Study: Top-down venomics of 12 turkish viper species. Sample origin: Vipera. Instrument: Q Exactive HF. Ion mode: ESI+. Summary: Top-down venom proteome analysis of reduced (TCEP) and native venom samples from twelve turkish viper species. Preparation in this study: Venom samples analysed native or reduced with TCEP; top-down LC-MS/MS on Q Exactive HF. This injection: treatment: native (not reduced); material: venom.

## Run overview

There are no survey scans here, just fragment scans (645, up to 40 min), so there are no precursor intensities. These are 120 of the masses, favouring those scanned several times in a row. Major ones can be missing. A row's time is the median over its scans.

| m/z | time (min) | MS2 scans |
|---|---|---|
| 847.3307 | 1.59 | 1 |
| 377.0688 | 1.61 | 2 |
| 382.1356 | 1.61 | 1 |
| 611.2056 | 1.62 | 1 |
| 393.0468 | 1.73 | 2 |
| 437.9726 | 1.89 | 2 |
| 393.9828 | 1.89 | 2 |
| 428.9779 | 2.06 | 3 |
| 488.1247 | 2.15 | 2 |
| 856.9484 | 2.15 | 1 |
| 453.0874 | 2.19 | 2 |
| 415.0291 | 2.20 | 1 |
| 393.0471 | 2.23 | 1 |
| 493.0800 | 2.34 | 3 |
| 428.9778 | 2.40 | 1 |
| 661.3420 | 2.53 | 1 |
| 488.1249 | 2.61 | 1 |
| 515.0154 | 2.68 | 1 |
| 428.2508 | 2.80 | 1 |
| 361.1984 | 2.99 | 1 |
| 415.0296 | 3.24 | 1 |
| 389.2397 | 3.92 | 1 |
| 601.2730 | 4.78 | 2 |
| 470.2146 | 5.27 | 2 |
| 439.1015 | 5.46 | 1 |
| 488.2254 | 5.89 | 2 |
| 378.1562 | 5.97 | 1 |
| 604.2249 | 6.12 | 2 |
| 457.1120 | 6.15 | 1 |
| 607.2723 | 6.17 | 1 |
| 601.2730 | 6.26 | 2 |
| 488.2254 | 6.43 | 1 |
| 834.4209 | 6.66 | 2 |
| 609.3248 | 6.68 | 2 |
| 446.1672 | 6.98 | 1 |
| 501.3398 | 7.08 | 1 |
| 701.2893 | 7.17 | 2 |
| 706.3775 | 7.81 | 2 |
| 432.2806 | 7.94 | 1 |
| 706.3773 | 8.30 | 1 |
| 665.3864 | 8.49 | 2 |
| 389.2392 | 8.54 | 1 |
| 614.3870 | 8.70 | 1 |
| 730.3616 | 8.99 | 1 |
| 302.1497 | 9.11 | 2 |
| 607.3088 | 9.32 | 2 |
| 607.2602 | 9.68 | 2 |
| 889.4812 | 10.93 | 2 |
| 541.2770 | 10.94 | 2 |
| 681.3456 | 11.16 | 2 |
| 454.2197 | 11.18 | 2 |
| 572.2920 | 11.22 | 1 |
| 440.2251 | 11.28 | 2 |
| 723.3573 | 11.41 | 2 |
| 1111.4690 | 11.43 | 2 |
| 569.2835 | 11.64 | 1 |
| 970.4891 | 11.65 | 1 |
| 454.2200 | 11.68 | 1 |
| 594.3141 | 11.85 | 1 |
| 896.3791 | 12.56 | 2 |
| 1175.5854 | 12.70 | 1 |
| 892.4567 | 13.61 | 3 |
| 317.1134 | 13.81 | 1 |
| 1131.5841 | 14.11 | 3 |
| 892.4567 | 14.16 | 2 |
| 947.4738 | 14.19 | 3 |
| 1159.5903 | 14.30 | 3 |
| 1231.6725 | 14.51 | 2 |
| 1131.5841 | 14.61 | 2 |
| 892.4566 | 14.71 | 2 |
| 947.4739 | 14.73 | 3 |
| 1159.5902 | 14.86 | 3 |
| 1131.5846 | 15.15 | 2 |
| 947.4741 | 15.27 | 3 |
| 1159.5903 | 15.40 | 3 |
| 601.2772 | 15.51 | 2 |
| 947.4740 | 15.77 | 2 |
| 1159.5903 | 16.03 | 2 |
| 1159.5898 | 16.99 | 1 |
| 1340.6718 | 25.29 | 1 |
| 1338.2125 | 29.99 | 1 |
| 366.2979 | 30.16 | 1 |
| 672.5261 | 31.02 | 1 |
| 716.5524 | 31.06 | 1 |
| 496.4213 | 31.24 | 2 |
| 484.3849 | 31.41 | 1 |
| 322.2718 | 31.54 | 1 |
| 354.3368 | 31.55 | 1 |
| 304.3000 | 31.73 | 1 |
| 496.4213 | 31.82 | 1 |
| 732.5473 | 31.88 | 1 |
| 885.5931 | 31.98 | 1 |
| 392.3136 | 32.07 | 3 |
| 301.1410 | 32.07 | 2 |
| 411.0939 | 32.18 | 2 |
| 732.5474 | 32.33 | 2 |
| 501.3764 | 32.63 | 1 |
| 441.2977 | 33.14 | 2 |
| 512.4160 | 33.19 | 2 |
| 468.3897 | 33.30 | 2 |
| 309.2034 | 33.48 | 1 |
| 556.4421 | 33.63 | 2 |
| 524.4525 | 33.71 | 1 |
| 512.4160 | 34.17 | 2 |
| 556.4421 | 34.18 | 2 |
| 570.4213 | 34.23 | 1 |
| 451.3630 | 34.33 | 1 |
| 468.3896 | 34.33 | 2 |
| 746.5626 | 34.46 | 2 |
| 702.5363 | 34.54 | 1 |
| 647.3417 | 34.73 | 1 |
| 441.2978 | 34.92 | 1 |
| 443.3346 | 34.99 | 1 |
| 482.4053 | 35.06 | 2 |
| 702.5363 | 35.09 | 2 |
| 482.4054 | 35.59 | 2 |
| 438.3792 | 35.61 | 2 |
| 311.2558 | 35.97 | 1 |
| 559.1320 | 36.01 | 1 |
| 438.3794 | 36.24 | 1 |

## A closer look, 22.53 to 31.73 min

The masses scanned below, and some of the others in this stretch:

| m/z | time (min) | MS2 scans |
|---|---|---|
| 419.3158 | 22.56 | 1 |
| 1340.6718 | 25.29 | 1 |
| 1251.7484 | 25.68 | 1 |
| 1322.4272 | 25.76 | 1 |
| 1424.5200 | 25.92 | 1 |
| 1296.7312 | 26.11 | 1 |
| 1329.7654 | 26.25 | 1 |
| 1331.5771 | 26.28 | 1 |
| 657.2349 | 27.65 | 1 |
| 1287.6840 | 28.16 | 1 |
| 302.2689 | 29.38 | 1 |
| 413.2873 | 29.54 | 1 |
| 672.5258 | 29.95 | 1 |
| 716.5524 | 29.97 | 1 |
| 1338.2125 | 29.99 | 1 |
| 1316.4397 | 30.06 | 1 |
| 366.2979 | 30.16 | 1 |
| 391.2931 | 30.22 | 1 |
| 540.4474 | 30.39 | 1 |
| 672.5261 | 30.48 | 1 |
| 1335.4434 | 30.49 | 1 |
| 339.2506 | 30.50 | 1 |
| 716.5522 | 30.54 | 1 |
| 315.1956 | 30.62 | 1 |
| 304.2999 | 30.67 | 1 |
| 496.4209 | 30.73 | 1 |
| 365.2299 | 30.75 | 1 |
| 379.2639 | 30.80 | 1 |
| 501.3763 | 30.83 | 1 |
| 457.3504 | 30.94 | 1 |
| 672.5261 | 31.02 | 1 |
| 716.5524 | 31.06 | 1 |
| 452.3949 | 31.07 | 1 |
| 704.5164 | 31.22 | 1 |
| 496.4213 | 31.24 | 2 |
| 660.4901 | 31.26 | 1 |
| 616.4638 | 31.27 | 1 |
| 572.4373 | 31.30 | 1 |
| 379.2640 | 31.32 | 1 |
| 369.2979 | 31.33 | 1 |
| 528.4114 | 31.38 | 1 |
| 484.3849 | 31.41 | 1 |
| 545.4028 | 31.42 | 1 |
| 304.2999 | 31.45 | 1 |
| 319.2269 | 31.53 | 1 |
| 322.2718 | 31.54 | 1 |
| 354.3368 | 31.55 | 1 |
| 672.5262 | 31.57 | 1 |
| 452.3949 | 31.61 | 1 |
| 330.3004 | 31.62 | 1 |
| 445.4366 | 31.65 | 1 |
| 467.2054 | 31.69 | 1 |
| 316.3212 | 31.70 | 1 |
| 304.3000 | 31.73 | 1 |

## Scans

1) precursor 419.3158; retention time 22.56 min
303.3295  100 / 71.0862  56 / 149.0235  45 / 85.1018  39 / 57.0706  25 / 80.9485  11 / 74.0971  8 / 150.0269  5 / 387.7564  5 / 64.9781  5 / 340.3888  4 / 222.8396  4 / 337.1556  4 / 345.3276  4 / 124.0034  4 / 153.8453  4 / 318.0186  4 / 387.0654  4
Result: Ion C26H43O4+, likely [M+H]+ of C26H42O4; structure open. Confidence 0.96. Likely class: Benzene and substituted derivatives.
Chance of each structure for C26H42O4 [M+H]+: 25% Diisononyl phthalate, CC(C)CCCCCCOC(=O)c1ccccc1C(=O)OCCCCCCC(C)C; 18% Maxacalcitol, C=C1C(=CC=C2CCCC3(C)C2CCC3C(C)OCCC(C)(C)O)CC(O)CC1O; 7% Bis(3,5,5-trimethylhexyl) phthalate, CC(CCOC(=O)c1ccccc1C(=O)OCCC(C)CC(C)(C)C)CC(C)(C)C; 5% CC(C)CCCCCCCOC(=O)c1ccccc1C(=O)OCCCCCC(C)C; 3% bis(3,3,5-trimethylhexyl) benzene-1,2-dicarboxylate, CC(C)CC(C)(C)CCOC(=O)c1ccccc1C(=O)OCCC(C)(C)CC(C)C; 42% none of these
Annotated peaks: m/z 57.0706 C4H9+; m/z 71.0862 C5H11+; m/z 85.1018 C6H13+; m/z 149.0235 C8H5O3+

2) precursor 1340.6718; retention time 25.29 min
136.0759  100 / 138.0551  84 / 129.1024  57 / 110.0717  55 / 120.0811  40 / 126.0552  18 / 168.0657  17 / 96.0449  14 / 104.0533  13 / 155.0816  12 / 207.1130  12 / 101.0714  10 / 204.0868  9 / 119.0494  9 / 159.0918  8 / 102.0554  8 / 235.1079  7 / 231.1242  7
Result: By mass alone: 168.0657 C8H10NO3+, 159.0918 C10H11N2+, 155.0816 C7H11N2O2+, 138.0551 C7H8NO2+, 136.0759 C8H10NO+, 129.1024 C6H13N2O+, 126.0552 C6H8NO2+, 120.0811 C8H10N+, 110.0717 C5H8N3+, 102.0554 C4H8NO2+, 101.0714 C4H9N2O+, 96.0449 C5H6NO+.

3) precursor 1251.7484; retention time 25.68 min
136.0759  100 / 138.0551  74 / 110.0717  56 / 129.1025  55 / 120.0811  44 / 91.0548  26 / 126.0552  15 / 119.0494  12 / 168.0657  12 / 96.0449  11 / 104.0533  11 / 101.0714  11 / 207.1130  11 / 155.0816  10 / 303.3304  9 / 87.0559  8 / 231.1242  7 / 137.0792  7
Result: By mass alone: 168.0657 C8H10NO3+, 155.0816 C7H11N2O2+, 138.0551 C7H8NO2+, 136.0759 C8H10NO+, 129.1025 C6H13N2O+, 126.0552 C6H8NO2+, 120.0811 C8H10N+, 110.0717 C5H8N3+, 101.0714 C4H9N2O+, 96.0449 C5H6NO+, 91.0548 C7H7+, 87.0559 C3H7N2O+.

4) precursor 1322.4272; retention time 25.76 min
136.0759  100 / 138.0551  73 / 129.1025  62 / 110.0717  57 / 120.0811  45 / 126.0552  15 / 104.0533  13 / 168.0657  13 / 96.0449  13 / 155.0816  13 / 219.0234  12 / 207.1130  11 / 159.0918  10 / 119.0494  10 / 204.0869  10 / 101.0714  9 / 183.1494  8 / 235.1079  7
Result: By mass alone: 168.0657 C8H10NO3+, 159.0918 C10H11N2+, 155.0816 C7H11N2O2+, 138.0551 C7H8NO2+, 136.0759 C8H10NO+, 129.1025 C6H13N2O+, 126.0552 C6H8NO2+, 120.0811 C8H10N+, 110.0717 C5H8N3+, 101.0714 C4H9N2O+, 96.0449 C5H6NO+.

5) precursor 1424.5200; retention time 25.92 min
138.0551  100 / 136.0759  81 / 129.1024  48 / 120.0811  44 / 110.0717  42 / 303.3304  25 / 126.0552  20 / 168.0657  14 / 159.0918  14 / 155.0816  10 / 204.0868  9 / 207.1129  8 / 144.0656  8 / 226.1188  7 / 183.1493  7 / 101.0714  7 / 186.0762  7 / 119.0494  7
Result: By mass alone: 168.0657 C8H10NO3+, 159.0918 C10H11N2+, 155.0816 C7H11N2O2+, 144.0656 C6H10NO3+, 138.0551 C7H8NO2+, 136.0759 C8H10NO+, 129.1024 C6H13N2O+, 126.0552 C6H8NO2+, 120.0811 C8H10N+, 110.0717 C5H8N3+, 101.0714 C4H9N2O+.

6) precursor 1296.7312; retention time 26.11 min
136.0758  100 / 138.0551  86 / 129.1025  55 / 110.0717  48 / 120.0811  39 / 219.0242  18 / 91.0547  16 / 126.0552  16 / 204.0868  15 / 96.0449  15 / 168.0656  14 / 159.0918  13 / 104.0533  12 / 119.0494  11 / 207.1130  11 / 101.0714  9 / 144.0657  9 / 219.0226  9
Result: By mass alone: 168.0656 C8H10NO3+, 159.0918 C10H11N2+, 144.0657 C6H10NO3+, 138.0551 C7H8NO2+, 136.0758 C8H10NO+, 129.1025 C6H13N2O+, 126.0552 C6H8NO2+, 120.0811 C8H10N+, 110.0717 C5H8N3+, 101.0714 C4H9N2O+, 96.0449 C5H6NO+, 91.0547 C7H7+.

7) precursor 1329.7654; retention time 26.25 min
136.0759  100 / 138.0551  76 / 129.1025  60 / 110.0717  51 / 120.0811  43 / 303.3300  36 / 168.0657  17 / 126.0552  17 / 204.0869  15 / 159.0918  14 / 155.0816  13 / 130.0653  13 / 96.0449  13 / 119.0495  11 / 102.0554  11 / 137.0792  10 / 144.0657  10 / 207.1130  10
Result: By mass alone: 168.0657 C8H10NO3+, 159.0918 C10H11N2+, 155.0816 C7H11N2O2+, 144.0657 C6H10NO3+, 138.0551 C7H8NO2+, 136.0759 C8H10NO+, 130.0653 C9H8N+, 129.1025 C6H13N2O+, 126.0552 C6H8NO2+, 120.0811 C8H10N+, 110.0717 C5H8N3+, 102.0554 C4H8NO2+, 96.0449 C5H6NO+.

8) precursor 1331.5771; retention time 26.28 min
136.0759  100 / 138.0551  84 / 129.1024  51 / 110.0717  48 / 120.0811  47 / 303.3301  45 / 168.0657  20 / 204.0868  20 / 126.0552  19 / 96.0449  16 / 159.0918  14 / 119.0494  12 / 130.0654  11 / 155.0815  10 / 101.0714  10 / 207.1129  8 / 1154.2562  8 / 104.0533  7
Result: By mass alone: 168.0657 C8H10NO3+, 159.0918 C10H11N2+, 155.0815 C7H11N2O2+, 138.0551 C7H8NO2+, 136.0759 C8H10NO+, 130.0654 C9H8N+, 129.1024 C6H13N2O+, 126.0552 C6H8NO2+, 120.0811 C8H10N+, 110.0717 C5H8N3+, 101.0714 C4H9N2O+, 96.0449 C5H6NO+.

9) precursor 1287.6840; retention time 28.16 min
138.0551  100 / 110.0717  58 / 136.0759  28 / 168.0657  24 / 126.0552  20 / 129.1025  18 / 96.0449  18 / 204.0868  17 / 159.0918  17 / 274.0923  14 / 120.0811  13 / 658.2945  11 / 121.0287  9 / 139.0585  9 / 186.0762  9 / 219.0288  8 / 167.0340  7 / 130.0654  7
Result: By mass alone: 168.0657 C8H10NO3+, 159.0918 C10H11N2+, 138.0551 C7H8NO2+, 136.0759 C8H10NO+, 130.0654 C9H8N+, 129.1025 C6H13N2O+, 126.0552 C6H8NO2+, 120.0811 C8H10N+, 110.0717 C5H8N3+, 96.0449 C5H6NO+.

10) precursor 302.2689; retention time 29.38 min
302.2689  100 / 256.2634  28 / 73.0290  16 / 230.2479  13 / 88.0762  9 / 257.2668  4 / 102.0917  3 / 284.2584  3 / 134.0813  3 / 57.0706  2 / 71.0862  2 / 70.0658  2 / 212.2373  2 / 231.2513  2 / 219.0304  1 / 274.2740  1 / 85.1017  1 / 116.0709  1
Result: Ion C17H36NO3+, likely [M+H]+ of C17H35NO3; structure open. Confidence 0.75.
Annotated peaks: m/z 57.0706 C4H9+; m/z 70.0658 C4H8N+; m/z 71.0862 C5H11+; m/z 73.0290 C3H5O2+; m/z 88.0762 C4H10NO+; m/z 102.0917 C5H12NO+; m/z 134.0813 C5H12NO3+; m/z 212.2373 C14H30N+ loss of C3H6O3; m/z 230.2479 C14H32NO+ loss of C3H4O2; m/z 256.2634 C16H34NO+ loss of CH2O2; m/z 284.2584 C17H34NO2+ loss of H2O; m/z 302.2689 C17H36NO3+ (precursor)

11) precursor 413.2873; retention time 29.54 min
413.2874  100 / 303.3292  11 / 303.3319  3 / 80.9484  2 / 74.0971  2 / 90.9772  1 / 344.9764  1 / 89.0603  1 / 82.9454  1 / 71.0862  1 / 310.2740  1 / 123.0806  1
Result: By mass alone: 123.0806 C8H11O+, 89.0603 C4H9O2+.

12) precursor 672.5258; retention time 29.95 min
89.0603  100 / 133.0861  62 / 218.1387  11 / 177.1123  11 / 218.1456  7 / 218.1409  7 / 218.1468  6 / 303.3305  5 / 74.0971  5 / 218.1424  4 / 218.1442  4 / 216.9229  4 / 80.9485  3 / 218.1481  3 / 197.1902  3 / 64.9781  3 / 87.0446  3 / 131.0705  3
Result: Tentatively CCCCCCCCCCCCCCOCCOCCOCCOCCOCCOCCOCCOCCOCCOCCO or a related isomer (C34H70O11, [M+NH4]+). Confidence 0.52. Likely class: Organooxygen compounds.
Chance of each structure for C34H70O11 [M+NH4]+: 38% CCCCCCCCCCCCCCOCCOCCOCCOCCOCCOCCOCCOCCOCCOCCO; 62% none of these
Annotated peaks: m/z 89.0603 C4H9O2+; m/z 133.0861 C6H13O3+; m/z 177.1123 C8H17O4+; m/z 218.1387 C10H20NO4+

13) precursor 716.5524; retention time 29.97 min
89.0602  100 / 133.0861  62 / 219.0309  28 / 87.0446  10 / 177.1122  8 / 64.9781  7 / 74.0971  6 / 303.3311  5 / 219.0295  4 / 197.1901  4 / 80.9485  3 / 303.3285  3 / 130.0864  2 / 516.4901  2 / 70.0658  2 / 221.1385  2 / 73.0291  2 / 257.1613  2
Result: Tentatively CCCCCCCCCCCCCCOCCOCCOCCOCCOCCOCCOCCOCCOCCOCCOCCO or a related isomer (C36H74O12, [M+NH4]+). Confidence 0.57.
Annotated peaks: m/z 87.0446 C4H7O2+; m/z 89.0602 C4H9O2+; m/z 133.0861 C6H13O3+; m/z 177.1122 C8H17O4+; m/z 197.1901 C13H25O+

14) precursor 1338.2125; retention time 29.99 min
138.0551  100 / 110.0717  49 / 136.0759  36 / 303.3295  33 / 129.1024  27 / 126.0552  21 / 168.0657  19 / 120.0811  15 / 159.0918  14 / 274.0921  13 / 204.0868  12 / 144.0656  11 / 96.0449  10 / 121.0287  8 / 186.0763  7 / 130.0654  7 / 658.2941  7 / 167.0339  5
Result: By mass alone: 168.0657 C8H10NO3+, 159.0918 C10H11N2+, 144.0656 C6H10NO3+, 138.0551 C7H8NO2+, 136.0759 C8H10NO+, 130.0654 C9H8N+, 129.1024 C6H13N2O+, 126.0552 C6H8NO2+, 120.0811 C8H10N+, 110.0717 C5H8N3+, 96.0449 C5H6NO+.

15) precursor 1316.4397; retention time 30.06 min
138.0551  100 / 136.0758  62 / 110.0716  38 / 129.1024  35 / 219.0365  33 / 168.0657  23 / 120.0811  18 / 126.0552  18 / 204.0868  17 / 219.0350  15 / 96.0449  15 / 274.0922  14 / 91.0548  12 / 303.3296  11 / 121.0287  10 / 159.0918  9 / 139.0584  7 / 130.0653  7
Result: By mass alone: 168.0657 C8H10NO3+, 159.0918 C10H11N2+, 138.0551 C7H8NO2+, 136.0758 C8H10NO+, 130.0653 C9H8N+, 129.1024 C6H13N2O+, 126.0552 C6H8NO2+, 120.0811 C8H10N+, 110.0716 C5H8N3+, 96.0449 C5H6NO+, 91.0548 C7H7+.

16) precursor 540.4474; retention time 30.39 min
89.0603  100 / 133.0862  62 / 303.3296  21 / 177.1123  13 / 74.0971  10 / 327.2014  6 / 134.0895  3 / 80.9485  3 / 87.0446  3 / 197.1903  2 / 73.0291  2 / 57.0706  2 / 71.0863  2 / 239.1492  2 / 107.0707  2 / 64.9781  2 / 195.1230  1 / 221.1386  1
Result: Ion C28H62NO8+, likely [M+NH4]+ of C28H58O8; structure open. Confidence 0.92.
Chance of each structure for C28H58O8 [M+NH4]+: 25% CCCCCCCCCCCCCCOCCOCCOCCOCCOCCOCCOCCO; 8% CCCCCCCCCCCCC(C)OCCOCCOCCOCCOCCOCCOCCO (in silico); 67% none of these
Annotated peaks: m/z 327.2014 C14H31O8+

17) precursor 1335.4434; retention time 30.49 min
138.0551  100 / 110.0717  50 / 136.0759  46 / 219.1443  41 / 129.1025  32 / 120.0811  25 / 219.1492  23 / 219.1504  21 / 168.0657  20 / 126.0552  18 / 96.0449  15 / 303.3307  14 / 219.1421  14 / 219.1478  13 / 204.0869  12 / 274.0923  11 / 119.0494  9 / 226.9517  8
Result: By mass alone: 168.0657 C8H10NO3+, 138.0551 C7H8NO2+, 136.0759 C8H10NO+, 129.1025 C6H13N2O+, 126.0552 C6H8NO2+, 120.0811 C8H10N+, 110.0717 C5H8N3+, 96.0449 C5H6NO+.

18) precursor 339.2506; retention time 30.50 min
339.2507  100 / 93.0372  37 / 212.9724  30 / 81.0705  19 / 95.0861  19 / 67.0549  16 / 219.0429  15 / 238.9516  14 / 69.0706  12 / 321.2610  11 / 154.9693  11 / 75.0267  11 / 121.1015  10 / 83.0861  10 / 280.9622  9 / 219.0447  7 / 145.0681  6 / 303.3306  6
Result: By mass alone: 121.1015 C9H13+, 95.0861 C7H11+, 83.0861 C6H11+, 81.0705 C6H9+.

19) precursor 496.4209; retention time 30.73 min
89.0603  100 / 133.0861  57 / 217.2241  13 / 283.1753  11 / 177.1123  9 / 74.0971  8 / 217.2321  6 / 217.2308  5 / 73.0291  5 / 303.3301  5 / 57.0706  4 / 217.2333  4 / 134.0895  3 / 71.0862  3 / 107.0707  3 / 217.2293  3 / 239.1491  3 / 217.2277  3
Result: Ion C26H58NO7+, likely [M+NH4]+ of C26H54O7; structure open. Confidence 0.87.
Annotated peaks: m/z 57.0706 C4H9+; m/z 73.0291 C3H5O2+; m/z 283.1753 C12H27O7+

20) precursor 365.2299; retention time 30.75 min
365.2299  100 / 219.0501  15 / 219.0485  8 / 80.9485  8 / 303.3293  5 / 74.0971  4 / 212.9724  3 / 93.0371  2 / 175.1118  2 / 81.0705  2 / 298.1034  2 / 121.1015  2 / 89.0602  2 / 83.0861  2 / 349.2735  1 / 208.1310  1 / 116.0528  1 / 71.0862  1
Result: By mass alone: 121.1015 C9H13+, 89.0602 C4H9O2+, 83.0861 C6H11+, 81.0705 C6H9+.

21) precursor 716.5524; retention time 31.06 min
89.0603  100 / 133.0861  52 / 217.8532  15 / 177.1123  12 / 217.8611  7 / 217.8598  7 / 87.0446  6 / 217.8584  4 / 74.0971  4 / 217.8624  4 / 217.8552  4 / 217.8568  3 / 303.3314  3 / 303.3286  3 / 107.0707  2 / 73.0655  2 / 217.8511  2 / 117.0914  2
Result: Ion C36H78NO12+, likely [M+NH4]+ of C36H74O12; structure open. Confidence 0.93. Likely class: Organooxygen compounds.
Annotated peaks: m/z 87.0446 C4H7O2+; m/z 89.0603 C4H9O2+; m/z 133.0861 C6H13O3+; m/z 177.1123 C8H17O4+

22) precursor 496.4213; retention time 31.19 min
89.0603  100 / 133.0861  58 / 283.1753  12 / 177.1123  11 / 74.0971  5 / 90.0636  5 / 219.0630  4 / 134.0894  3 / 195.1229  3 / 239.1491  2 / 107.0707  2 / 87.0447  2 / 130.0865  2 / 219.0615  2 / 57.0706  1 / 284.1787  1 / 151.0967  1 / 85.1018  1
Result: Ion C26H58NO7+, likely [M+NH4]+ of C26H54O7; structure open. Confidence 0.90.
Annotated peaks: m/z 283.1753 C12H27O7+

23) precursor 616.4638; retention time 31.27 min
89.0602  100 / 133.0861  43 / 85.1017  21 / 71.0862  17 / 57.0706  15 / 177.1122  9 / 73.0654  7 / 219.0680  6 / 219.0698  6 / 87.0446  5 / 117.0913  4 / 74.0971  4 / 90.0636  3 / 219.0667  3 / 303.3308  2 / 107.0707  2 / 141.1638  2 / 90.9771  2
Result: Level 3: related to the [M+NH4]+ ion of Polidocanol, CCCCCCCCCCCCOCCOCCOCCOCCOCCOCCOCCOCCOCCO, with +O (+15.9949 Da). (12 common, 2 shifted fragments) That gives C30H62O11 ([M+NH4]+). Suggests an extra oxygen (hydroxylated or oxidized form). Treat the relationship as a lead only.
Annotated peaks: m/z 57.0706 C4H9+; m/z 71.0862 C5H11+; m/z 73.0654 C4H9O+; m/z 85.1017 C6H13+; m/z 87.0446 C4H7O2+; m/z 89.0602 C4H9O2+; m/z 107.0707 C4H11O3+; m/z 117.0913 C6H13O2+; m/z 133.0861 C6H13O3+; m/z 177.1122 C8H17O4+

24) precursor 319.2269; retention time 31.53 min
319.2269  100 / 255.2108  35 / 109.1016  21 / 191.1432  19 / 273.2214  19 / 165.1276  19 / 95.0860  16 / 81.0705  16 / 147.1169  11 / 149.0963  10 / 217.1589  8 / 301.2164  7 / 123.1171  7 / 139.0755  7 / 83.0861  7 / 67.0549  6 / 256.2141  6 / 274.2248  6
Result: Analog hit: 7-hydroxy-1,4a-dimethyl-9-oxo-7-propan-2-yl-2,3,4,4b,5,6,10,10a-octahydrophenanthrene-1-carboxylic acid | CC(C)C1(O)C=C2C(=O)CC3C(C)(C(=O)O)CCCC3(C)C2CC1 | [M+H-H2O]+ | delta +2.0157 | +H2. (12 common, 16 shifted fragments) That gives C20H31O3+. The link is tentative.
Annotated peaks: m/z 81.0705 C6H9+; m/z 83.0861 C6H11+; m/z 95.0860 C7H11+; m/z 109.1016 C8H13+; m/z 123.1171 C9H15+; m/z 139.0755 C8H11O2+; m/z 147.1169 C11H15+; m/z 149.0963 C10H13O+; m/z 165.1276 C11H17O+; m/z 191.1432 C13H19O+; m/z 217.1589 C15H21O+; m/z 255.2108 C19H27+ loss of CH2O2 + H2O; m/z 273.2214 C19H29O+ loss of CH2O2; m/z 301.2164 C20H29O2+ loss of H2O; m/z 319.2269 C20H31O3+ (precursor)

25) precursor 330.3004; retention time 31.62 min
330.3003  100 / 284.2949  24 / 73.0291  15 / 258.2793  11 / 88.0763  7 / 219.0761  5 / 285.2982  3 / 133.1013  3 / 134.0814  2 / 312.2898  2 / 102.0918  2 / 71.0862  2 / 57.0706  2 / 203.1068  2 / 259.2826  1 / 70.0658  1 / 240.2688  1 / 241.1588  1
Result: Ion formula C19H40NO3+; adduct and structure open. Confidence 0.97.
Annotated peaks: m/z 57.0706 C4H9+; m/z 70.0658 C4H8N+; m/z 71.0862 C5H11+; m/z 73.0291 C3H5O2+; m/z 88.0763 C4H10NO+; m/z 102.0918 C5H12NO+; m/z 133.1013 C10H13+; m/z 134.0814 C5H12NO3+; m/z 240.2688 C16H34N+ loss of C3H6O3; m/z 258.2793 C16H36NO+ loss of C3H4O2; m/z 284.2949 C18H38NO+ loss of CH2O2; m/z 312.2898 C19H38NO2+ loss of H2O; m/z 330.3003 C19H40NO3+ (precursor)

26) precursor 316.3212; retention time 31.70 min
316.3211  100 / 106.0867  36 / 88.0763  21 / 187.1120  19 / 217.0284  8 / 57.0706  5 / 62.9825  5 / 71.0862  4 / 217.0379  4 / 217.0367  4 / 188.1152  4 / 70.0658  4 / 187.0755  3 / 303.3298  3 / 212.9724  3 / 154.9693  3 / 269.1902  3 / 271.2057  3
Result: Ion formula C19H42NO2+; adduct and structure open. Confidence 1.00.
Annotated peaks: m/z 57.0706 C4H9+; m/z 71.0862 C5H11+; m/z 316.3211 C19H42NO2+ (precursor)

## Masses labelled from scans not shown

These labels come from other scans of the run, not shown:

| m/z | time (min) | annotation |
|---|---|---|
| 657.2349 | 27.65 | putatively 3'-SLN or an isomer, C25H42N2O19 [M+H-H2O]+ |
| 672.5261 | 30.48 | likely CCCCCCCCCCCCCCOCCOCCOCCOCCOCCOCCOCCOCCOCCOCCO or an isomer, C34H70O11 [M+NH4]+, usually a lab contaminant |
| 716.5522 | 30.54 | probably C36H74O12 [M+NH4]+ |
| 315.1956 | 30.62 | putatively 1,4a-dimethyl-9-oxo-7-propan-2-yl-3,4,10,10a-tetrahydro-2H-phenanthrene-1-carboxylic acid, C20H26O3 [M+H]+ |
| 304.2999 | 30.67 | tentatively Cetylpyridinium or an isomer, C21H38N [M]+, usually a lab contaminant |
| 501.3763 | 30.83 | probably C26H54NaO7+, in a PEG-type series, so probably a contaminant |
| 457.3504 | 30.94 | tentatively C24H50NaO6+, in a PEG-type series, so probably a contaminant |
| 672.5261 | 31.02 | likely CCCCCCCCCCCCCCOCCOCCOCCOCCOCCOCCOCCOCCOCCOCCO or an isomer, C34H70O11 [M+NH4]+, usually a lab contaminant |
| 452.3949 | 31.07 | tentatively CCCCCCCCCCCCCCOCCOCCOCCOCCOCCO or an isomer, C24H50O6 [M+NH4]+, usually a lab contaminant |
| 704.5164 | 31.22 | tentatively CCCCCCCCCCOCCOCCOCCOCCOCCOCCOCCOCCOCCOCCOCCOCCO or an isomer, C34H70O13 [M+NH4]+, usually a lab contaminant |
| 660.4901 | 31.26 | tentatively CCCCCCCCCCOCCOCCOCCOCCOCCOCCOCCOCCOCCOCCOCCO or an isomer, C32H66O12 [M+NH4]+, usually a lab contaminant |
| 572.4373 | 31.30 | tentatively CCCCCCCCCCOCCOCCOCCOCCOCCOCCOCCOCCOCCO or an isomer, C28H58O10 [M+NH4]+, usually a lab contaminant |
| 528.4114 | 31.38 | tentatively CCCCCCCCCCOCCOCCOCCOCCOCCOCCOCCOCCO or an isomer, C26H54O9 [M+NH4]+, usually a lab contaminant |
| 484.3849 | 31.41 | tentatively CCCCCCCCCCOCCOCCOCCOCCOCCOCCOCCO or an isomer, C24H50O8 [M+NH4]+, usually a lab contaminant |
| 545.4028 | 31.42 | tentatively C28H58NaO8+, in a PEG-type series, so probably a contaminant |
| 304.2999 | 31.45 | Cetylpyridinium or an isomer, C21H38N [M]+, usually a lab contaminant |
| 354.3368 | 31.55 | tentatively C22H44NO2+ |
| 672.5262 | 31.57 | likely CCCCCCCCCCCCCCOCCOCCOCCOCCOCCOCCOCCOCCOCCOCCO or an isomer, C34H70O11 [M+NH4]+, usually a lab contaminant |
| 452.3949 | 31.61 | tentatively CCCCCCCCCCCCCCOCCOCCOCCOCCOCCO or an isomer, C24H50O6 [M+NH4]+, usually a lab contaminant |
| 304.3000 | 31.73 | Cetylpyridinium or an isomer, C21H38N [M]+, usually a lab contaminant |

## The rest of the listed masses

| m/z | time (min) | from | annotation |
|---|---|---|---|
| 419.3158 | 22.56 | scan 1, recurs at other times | probably C26H42O4 [M+H]+ (perhaps background, or a peak's tail) |
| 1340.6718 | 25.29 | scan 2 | no label |
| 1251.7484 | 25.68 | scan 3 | no label |
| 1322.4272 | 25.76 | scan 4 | no label |
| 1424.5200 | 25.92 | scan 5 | no label |
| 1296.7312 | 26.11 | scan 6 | no label |
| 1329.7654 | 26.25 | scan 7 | no label |
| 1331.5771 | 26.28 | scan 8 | no label |
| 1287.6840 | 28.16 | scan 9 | no label |
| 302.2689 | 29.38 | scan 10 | probably C17H35NO3 [M+H]+ |
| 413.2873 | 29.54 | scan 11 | no label |
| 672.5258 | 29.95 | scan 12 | tentatively CCCCCCCCCCCCCCOCCOCCOCCOCCOCCOCCOCCOCCOCCOCCO or an isomer, C34H70O11 [M+NH4]+, usually a lab contaminant |
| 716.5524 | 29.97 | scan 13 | tentatively CCCCCCCCCCCCCCOCCOCCOCCOCCOCCOCCOCCOCCOCCOCCOCCO or an isomer, C36H74O12 [M+NH4]+, usually a lab contaminant |
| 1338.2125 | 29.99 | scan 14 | no label |
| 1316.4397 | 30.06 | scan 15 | no label |
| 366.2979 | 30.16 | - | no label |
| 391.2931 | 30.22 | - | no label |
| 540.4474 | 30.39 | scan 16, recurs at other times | probably C28H58O8 [M+NH4]+ (perhaps background, or a peak's tail) |
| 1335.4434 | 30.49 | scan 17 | no label |
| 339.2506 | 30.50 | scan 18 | no label |
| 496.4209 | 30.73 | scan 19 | probably C26H54O7 [M+NH4]+ |
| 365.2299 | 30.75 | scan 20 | no label |
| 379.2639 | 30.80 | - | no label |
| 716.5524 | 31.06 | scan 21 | probably C36H74O12 [M+NH4]+ |
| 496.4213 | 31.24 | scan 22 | probably C26H54O7 [M+NH4]+ |
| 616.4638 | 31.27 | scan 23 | probably C30H62O11 [M+NH4]+, in a PEG-type series, so probably a contaminant |
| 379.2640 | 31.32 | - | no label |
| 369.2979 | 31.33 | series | probably a PEG-type polymer or detergent, in a series 44.026 Da apart in neutral mass |
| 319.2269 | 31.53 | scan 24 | C20H31O3+ |
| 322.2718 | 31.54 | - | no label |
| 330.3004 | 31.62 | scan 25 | C19H40NO3+ |
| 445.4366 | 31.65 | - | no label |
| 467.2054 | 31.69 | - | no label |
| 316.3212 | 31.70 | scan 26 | C19H42NO2+ |